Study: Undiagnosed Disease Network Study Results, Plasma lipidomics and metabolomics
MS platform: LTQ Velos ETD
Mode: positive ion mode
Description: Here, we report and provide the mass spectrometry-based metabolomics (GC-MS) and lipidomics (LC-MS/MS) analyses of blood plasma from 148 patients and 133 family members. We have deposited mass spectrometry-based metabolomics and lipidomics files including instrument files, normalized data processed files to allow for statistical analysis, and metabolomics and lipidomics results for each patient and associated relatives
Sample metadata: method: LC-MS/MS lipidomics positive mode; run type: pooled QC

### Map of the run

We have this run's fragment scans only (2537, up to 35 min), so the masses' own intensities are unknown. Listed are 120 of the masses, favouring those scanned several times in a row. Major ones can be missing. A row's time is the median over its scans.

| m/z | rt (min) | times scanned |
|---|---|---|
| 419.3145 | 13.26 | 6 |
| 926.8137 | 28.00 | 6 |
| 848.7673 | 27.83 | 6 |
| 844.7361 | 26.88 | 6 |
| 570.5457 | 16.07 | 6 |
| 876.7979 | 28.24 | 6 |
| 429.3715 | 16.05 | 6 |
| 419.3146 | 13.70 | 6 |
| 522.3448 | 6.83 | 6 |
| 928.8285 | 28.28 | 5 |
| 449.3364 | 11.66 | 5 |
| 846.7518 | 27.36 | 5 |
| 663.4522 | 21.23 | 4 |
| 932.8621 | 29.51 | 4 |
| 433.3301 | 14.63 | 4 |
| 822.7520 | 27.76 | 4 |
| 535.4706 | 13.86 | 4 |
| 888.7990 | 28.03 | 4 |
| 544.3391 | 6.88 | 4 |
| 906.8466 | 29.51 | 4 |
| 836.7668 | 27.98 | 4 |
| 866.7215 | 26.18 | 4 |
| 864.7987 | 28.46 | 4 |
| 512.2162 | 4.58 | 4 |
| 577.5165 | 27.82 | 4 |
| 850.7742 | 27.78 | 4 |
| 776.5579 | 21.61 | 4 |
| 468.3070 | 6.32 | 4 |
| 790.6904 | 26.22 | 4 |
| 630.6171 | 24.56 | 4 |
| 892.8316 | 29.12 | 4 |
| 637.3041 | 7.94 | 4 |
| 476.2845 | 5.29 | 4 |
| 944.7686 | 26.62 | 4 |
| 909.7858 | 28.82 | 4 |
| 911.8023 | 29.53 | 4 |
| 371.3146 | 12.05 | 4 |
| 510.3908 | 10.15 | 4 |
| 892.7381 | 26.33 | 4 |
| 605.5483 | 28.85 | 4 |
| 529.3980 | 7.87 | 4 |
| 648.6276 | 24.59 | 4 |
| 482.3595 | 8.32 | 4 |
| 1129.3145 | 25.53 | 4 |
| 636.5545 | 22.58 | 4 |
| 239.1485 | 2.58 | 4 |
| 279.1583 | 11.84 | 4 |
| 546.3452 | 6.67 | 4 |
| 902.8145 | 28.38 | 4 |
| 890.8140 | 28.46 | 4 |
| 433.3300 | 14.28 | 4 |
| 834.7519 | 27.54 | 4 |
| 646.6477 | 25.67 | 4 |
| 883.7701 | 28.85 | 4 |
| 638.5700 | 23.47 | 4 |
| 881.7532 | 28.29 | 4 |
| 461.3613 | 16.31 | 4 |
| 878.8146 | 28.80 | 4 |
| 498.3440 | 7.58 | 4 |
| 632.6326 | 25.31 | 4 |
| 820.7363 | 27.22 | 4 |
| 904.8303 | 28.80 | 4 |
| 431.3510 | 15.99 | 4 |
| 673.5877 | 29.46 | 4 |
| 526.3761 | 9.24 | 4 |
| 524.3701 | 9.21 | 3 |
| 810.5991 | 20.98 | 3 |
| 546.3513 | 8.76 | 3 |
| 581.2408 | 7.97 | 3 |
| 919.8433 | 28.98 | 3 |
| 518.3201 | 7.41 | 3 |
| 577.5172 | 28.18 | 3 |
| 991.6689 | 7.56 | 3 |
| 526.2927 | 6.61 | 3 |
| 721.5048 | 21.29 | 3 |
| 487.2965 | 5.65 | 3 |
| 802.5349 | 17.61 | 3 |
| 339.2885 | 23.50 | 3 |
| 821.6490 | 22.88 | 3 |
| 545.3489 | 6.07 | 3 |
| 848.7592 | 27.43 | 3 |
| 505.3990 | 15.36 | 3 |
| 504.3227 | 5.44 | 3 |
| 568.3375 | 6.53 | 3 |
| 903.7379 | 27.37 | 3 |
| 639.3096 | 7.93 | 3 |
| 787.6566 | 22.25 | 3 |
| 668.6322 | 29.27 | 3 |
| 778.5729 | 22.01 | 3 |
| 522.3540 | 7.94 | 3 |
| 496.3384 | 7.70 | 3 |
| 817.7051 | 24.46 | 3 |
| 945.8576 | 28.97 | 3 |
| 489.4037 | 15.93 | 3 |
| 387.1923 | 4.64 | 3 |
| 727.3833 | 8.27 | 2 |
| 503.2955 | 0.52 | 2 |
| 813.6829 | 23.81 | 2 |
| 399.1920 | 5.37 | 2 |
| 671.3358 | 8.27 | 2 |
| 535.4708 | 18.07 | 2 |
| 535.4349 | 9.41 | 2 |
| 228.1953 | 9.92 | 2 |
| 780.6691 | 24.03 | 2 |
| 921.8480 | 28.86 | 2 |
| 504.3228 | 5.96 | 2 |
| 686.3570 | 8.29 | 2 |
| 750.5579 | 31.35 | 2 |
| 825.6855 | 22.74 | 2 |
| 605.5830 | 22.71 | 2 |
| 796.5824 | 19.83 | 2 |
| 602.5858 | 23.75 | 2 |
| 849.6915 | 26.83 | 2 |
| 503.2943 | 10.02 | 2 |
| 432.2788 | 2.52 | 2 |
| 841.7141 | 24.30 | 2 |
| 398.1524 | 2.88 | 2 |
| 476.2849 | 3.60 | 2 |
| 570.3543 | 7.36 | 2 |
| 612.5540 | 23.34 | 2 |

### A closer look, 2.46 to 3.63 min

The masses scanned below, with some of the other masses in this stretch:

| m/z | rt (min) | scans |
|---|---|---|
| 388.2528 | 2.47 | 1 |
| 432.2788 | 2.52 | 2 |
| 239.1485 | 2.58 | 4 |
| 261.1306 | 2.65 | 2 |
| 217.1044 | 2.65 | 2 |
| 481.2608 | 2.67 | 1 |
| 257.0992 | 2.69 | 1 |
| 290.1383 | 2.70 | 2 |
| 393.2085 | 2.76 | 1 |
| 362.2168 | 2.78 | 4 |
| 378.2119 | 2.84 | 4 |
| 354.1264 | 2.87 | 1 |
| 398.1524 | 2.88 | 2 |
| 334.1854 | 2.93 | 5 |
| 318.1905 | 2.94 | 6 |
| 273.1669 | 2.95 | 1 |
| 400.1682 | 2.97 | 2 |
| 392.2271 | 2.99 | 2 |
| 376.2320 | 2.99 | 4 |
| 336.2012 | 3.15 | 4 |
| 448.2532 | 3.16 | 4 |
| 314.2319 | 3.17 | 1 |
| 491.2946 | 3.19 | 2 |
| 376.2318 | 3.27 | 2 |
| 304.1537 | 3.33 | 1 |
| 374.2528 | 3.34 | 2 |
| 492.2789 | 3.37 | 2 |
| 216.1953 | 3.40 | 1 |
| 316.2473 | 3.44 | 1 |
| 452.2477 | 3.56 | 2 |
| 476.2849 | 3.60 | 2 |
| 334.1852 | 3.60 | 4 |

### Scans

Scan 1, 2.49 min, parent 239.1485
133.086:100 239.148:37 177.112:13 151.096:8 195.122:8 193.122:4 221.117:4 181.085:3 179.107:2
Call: [M+H]+ of C10H22O6, probably pentaethylene glycol, OCCOCCOCCOCCOCCO.
Fragment ions: 239.148 C10H23O6+ (precursor); 195.122 C8H19O5+ (loss of C2H4O); 177.112 C8H17O4+ (loss of C2H6O2); 151.096 C6H15O4+ (loss of C4H8O2); 133.086 C6H13O3+
Structure candidates for C10H22O6 [M+H]+, most likely first: pentaethylene glycol, OCCOCCOCCOCCOCCO, p=0.89; none of these, p=0.11

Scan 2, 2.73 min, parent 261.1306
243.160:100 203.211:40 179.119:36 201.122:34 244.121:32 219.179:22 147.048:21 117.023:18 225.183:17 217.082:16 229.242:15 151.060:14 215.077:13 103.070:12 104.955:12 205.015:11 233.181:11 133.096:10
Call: This mass peaks at the same time as that of scan 1, and the two masses fit one molecule, C10H22O6, as [M+H]+ there and [M+Na]+ here. That would make the ion C10H22NaO6+.

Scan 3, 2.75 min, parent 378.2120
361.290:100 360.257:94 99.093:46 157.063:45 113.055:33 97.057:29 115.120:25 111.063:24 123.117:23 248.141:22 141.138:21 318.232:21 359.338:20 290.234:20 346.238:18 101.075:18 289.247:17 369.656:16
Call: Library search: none. No confident formula. Fragments with one fitting formula: 141.138 C8H17N2+, 123.117 C9H15+.

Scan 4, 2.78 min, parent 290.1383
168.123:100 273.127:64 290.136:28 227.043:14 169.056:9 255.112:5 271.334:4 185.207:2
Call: The ion is C16H20NO4+. A better scan would help confirm this.

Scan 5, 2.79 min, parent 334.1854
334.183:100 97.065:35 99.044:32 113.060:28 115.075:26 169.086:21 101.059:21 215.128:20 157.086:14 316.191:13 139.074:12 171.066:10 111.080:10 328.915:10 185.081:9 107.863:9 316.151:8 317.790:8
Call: Best ion formula, uncertain: C15H28NO7+. A better scan would help confirm this.
Fragment ions: 334.183 C15H28NO7+ (precursor); 316.151 C15H24O7+•; 215.128 C11H19O4+; 185.081 C9H13O4+; 171.066 C8H11O4+; 169.086 C9H13O3+; 157.086 C8H13O3+; 115.075 C6H11O2+; 113.060 C6H9O2+; 111.080 C7H11O+; 101.059 C5H9O2+; 99.044 C5H7O2+; 97.065 C6H9O+

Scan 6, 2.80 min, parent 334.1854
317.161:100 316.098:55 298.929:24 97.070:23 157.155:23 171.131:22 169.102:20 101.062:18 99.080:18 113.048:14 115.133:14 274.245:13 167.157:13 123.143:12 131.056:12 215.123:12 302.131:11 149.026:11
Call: The ion is C15H28NO7+. A better scan would help confirm this.

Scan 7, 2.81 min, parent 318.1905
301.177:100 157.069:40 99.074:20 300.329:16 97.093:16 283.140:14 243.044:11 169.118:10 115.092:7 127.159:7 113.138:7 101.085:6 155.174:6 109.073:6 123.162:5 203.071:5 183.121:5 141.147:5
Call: The ion is C15H28NO6+. A better scan would help confirm this. Much of the strong signal is not assigned to this ion.

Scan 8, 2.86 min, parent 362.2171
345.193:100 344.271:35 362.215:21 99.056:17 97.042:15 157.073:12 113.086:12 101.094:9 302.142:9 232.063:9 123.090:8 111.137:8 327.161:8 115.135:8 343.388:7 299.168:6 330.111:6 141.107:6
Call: Best ion formula, uncertain: C17H32NO7+. A better scan would help confirm this.

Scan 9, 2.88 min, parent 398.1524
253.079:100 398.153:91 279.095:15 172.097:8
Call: [M+H]+ of C21H23N3O3S, probably O=C(O)COCCN1CCN(C2=Nc3ccccc3Sc3ccccc32)CC1.
Fragment ions: 398.153 C21H24N3O3S+ (precursor); 279.095 C17H15N2S+; 253.079 C15H13N2S+; 172.097 C8H14NO3+
Structure candidates for C21H23N3O3S [M+H]+, most likely first: O=C(O)COCCN1CCN(C2=Nc3ccccc3Sc3ccccc32)CC1, p=0.74; none of these, p=0.26

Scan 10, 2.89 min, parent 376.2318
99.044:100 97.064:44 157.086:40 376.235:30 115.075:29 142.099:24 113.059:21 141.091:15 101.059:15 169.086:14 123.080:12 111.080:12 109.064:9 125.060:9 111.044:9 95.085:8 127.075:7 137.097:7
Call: Likely formula C18H30O7 ([M+NH4]+, ion C18H34NO7+). Another ion of the same compound would help confirm this.
Fragment ions: 376.235 C18H34NO7+ (precursor); 169.086 C9H13O3+; 157.086 C8H13O3+; 141.091 C8H13O2+; 137.097 C9H13O+; 127.075 C7H11O2+; 125.060 C7H9O2+; 123.080 C8H11O+; 115.075 C6H11O2+; 113.059 C6H9O2+; 111.080 C7H11O+; 111.044 C6H7O2+; 109.064 C7H9O+; 101.059 C5H9O2+; 99.044 C5H7O2+; 97.064 C6H9O+; 95.085 C7H11+

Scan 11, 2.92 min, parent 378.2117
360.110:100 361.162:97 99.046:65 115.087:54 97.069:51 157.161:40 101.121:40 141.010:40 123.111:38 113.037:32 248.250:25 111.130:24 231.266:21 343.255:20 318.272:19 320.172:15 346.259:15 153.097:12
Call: Best ion formula, uncertain: C17H32NO8+. A better scan would help confirm this. Much of the strong signal is not assigned to this ion.

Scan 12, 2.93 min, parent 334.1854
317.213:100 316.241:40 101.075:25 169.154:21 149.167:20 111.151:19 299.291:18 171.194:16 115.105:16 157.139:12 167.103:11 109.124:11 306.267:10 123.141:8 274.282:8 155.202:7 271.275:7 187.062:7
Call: The ion is C15H28NO7+. A better scan would help confirm this. Much of the strong signal is not assigned to this ion.

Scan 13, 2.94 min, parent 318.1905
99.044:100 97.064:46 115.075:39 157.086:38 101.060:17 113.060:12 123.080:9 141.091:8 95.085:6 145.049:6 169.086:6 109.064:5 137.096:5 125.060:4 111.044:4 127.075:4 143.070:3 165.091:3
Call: Likely formula C15H24O6 ([M+NH4]+, ion C15H28NO6+).
Fragment ions: 169.086 C9H13O3+; 157.086 C8H13O3+; 145.049 C6H9O4+; 141.091 C8H13O2+; 137.096 C9H13O+; 125.060 C7H9O2+; 123.080 C8H11O+; 115.075 C6H11O2+; 113.060 C6H9O2+; 111.044 C6H7O2+; 109.064 C7H9O+; 101.060 C5H9O2+; 99.044 C5H7O2+; 97.064 C6H9O+; 95.085 C7H11+
Structure candidates for C15H24O6 [M+NH4]+, most likely first: CC=COC1C(C2COC(C)(C)O2)OC2OC(C)(C)OC21, p=0.11; none of these, p=0.89

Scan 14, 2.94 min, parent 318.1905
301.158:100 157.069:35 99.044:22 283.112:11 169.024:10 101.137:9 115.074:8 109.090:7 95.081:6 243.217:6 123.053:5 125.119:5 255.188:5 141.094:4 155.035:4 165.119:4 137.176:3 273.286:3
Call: The ion is C15H28NO6+. A better scan would help confirm this. Much of the strong signal is not assigned to this ion.

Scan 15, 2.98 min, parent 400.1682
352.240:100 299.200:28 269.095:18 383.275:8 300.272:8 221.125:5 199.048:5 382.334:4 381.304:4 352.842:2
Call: The ion is C21H26N3O3S+. A better scan would help confirm this.

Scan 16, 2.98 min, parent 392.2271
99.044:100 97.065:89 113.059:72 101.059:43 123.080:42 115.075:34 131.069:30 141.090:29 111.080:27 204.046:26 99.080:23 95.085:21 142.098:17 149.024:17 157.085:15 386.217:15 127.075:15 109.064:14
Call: Best ion formula, uncertain: C18H34NO8+.
Fragment ions: 157.085 C8H13O3+; 149.024 C8H5O3+; 141.090 C8H13O2+; 131.069 C6H11O3+; 127.075 C7H11O2+; 123.080 C8H11O+; 115.075 C6H11O2+; 113.059 C6H9O2+; 111.080 C7H11O+; 109.064 C7H9O+; 101.059 C5H9O2+; 99.080 C6H11O+; 99.044 C5H7O2+; 97.065 C6H9O+; 95.085 C7H11+

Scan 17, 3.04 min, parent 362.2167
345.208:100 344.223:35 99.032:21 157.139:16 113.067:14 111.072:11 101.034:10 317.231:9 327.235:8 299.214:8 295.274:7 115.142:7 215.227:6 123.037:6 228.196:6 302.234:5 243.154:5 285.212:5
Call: The ion is C17H32NO7+. A better scan would help confirm this. Much of the strong signal is not assigned to this ion.

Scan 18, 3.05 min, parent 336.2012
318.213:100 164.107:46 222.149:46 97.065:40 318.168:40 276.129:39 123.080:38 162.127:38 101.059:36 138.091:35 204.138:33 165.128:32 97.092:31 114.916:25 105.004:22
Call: Best ion formula, uncertain: C15H30NO7+. Another ion of the same compound would help confirm this.
Fragment ions: 222.149 C13H20NO2+; 204.138 C13H18NO+; 164.107 C10H14NO+; 162.127 C11H16N+; 138.091 C8H12NO+; 123.080 C8H11O+; 101.059 C5H9O2+; 97.065 C6H9O+

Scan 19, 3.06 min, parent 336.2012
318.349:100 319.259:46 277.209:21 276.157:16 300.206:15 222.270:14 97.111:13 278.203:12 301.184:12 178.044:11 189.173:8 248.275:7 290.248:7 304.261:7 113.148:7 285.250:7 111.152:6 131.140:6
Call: Best ion formula, uncertain: C15H30NO7+. Another ion of the same compound would help confirm this. Much of the strong signal is not assigned to this ion.

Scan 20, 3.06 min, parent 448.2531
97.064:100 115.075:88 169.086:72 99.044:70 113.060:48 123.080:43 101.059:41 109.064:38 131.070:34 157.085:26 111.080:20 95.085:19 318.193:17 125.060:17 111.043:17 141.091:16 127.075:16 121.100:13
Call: Best ion formula, uncertain: C21H38NO9+.
Fragment ions: 169.086 C9H13O3+; 157.085 C8H13O3+; 141.091 C8H13O2+; 131.070 C6H11O3+; 127.075 C7H11O2+; 125.060 C7H9O2+; 123.080 C8H11O+; 121.100 C9H13+; 115.075 C6H11O2+; 113.060 C6H9O2+; 111.080 C7H11O+; 111.043 C6H7O2+; 109.064 C7H9O+; 101.059 C5H9O2+; 99.044 C5H7O2+; 97.064 C6H9O+; 95.085 C7H11+

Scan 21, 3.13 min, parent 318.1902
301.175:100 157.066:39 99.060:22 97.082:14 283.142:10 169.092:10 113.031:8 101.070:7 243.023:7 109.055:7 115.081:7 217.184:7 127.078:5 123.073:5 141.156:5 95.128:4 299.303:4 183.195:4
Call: The ion is C15H28NO6+. A better scan would help confirm this. Much of the strong signal is not assigned to this ion.

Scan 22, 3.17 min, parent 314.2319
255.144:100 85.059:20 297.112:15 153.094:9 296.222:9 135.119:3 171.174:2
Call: Best ion formula, uncertain: C17H32NO4+. A better scan would help confirm this. Much of the strong signal is not assigned to this ion.

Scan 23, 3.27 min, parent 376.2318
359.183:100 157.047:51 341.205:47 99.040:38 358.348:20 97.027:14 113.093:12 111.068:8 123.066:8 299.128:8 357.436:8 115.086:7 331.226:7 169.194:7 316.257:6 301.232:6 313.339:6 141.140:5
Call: The ion is C18H34NO7+. A better scan would help confirm this. Much of the strong signal is not assigned to this ion.

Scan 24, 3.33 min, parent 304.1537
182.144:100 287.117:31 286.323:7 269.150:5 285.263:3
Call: Best ion formula, uncertain: C17H22NO4+. A better scan would help confirm this. Much of the strong signal is not assigned to this ion.

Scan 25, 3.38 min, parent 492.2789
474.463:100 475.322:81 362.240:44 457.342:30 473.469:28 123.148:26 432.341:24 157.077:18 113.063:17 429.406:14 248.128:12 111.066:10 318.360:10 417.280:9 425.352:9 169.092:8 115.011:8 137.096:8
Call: The ion is C23H42NO10+. A better scan would help confirm this. Much of the strong signal is not assigned to this ion.

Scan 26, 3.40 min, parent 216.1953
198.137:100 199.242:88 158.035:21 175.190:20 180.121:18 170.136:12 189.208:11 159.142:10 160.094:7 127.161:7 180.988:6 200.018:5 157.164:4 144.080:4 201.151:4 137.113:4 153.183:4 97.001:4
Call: Best ion formula, uncertain: C12H26NO2+. Much of the strong signal is not assigned to this ion.

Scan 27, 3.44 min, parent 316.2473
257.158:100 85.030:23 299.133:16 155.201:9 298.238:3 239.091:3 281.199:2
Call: The ion is C17H34NO4+. A better scan would help confirm this. Much of the strong signal is not assigned to this ion.

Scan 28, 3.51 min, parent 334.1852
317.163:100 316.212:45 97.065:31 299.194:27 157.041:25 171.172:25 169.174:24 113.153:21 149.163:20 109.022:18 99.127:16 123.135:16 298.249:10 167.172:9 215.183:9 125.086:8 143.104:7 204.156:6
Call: The ion is C15H28NO7+. A better scan would help confirm this.

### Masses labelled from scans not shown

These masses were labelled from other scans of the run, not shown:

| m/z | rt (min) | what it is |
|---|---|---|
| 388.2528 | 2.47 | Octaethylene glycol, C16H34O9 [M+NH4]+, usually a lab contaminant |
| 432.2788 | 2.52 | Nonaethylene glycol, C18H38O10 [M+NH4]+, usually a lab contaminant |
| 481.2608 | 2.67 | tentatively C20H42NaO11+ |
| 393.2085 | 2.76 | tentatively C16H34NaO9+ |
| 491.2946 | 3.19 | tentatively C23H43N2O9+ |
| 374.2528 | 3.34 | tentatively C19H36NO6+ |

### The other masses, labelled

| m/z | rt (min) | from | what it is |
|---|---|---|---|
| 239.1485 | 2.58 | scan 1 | likely pentaethylene glycol, C10H22O6 [M+H]+, usually a lab contaminant |
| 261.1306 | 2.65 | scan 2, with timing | probably [M+Na]+ of the molecule that gives 239.1485 (likely pentaethylene glycol), usually a lab contaminant |
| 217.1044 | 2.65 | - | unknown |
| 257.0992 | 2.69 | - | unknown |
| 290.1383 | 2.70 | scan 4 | probably C16H20NO4+ |
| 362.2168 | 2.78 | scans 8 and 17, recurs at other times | tentatively C17H32NO7+ (perhaps background, or a peak's tail) |
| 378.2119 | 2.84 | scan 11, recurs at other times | tentatively C17H32NO8+ (the spectrum may be mixed) (perhaps background, or a peak's tail) |
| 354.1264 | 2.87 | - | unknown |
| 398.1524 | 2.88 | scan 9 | likely O=C(O)COCCN1CCN(C2=Nc3ccccc3Sc3ccccc32)CC1, C21H23N3O3S [M+H]+ |
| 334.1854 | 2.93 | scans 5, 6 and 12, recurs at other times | tentatively C15H28NO7+ (perhaps background, or a peak's tail) |
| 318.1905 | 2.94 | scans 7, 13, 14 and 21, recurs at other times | probably C15H24O6 [M+NH4]+ (perhaps background, or a peak's tail) |
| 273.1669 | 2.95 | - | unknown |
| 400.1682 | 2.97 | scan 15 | probably C21H26N3O3S+ |
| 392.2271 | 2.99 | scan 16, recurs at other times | tentatively C18H34NO8+ (perhaps background, or a peak's tail) |
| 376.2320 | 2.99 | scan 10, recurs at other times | probably C18H30O7 [M+NH4]+ (perhaps background, or a peak's tail) |
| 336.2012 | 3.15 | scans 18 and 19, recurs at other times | tentatively C15H30NO7+ (perhaps background, or a peak's tail) |
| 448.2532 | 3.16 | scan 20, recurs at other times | tentatively C21H38NO9+ (perhaps background, or a peak's tail) |
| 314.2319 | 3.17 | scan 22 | tentatively C17H32NO4+ (the spectrum may be mixed) |
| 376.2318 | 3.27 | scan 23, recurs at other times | probably C18H34NO7+ (the spectrum may be mixed) (perhaps background, or a peak's tail) |
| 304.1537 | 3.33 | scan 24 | tentatively C17H22NO4+ (the spectrum may be mixed) |
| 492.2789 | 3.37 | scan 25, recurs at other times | probably C23H42NO10+ (the spectrum may be mixed) (perhaps background, or a peak's tail) |
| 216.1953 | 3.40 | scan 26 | tentatively C12H26NO2+ (the spectrum may be mixed) |
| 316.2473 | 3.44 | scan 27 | probably C17H34NO4+ (the spectrum may be mixed) |
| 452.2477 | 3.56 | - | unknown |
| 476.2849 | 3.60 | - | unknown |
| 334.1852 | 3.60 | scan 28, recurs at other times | probably C15H28NO7+ (perhaps background, or a peak's tail) |

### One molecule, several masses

- At 2.58 min, 2 masses probably come from one molecule, likely pentaethylene glycol (C10H22O6), usually a lab contaminant: 239.1485 [M+H]+ and 261.1306 [M+Na]+.